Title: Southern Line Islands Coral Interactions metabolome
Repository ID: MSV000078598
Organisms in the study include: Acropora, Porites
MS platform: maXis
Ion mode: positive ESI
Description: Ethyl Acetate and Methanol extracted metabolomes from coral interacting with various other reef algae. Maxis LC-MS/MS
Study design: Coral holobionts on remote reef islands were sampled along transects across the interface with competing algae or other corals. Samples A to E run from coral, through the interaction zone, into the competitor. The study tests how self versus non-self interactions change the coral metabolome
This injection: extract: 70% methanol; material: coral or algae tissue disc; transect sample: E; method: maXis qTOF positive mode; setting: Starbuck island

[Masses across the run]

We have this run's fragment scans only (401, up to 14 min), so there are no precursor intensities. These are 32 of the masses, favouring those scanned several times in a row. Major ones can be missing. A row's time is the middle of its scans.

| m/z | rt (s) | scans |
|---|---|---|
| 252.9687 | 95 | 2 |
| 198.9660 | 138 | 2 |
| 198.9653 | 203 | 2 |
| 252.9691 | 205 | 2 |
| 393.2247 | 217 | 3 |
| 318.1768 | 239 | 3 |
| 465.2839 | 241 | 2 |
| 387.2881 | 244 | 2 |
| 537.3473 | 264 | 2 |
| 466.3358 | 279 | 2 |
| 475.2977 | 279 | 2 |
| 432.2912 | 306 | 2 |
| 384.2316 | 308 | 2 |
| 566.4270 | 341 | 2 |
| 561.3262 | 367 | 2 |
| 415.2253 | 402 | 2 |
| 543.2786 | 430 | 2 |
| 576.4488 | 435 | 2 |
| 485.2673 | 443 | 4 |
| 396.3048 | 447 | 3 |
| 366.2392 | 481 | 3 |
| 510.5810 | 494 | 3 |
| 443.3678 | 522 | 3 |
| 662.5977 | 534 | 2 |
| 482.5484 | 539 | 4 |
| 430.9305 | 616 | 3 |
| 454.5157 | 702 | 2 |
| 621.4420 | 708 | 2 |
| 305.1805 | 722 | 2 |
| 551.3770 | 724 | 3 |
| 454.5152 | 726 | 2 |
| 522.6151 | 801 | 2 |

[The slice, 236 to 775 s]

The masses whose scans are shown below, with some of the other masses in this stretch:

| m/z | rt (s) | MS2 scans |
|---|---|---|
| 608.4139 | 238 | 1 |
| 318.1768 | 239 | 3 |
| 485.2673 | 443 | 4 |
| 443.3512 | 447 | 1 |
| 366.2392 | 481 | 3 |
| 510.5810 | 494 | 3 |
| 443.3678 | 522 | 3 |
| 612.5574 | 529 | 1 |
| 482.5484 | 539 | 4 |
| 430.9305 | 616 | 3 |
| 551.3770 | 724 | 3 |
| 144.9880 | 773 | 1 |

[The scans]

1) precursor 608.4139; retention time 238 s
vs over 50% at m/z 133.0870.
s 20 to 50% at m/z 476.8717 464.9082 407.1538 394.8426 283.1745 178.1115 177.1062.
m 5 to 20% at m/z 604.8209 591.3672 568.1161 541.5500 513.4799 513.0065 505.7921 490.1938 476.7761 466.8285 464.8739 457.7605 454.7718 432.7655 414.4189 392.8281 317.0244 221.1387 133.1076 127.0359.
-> Best ion formula, uncertain: C34H58NO8+. Some main peaks are unassigned, so the spectrum may be mixed.

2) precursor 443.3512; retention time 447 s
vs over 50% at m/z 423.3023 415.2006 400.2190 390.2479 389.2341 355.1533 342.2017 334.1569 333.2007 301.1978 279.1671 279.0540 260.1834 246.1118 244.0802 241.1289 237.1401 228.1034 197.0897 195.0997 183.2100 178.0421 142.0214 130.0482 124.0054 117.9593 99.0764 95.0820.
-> Best ion formula, uncertain: C29H47O3+. A better scan would help confirm this.

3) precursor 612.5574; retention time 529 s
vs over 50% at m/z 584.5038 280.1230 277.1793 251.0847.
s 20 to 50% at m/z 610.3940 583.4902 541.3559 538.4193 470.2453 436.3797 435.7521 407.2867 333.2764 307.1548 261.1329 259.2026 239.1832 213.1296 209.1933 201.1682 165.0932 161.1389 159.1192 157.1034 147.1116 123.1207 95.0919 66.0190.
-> Best ion formula, uncertain: C37H74NO5+. Some main peaks are unassigned, so the spectrum may be mixed.

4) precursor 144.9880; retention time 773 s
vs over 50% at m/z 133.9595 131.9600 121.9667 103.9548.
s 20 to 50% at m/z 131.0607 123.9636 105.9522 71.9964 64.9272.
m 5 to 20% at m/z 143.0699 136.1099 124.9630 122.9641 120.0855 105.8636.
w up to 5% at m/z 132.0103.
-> Reads as inorganic or metal-containing ion. Confidence 0.80.

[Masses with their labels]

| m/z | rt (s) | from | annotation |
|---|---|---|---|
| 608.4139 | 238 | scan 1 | tentatively C34H58NO8+ (the spectrum may be mixed) |
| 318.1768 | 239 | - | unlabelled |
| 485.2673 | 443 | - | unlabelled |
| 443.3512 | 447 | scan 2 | tentatively C29H47O3+ |
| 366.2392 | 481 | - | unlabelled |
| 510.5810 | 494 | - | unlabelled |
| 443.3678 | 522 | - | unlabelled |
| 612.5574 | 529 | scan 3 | tentatively C37H74NO5+ (the spectrum may be mixed) |
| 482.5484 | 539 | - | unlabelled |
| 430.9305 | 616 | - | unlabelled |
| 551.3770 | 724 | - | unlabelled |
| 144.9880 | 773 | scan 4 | probably an inorganic or metal-containing ion |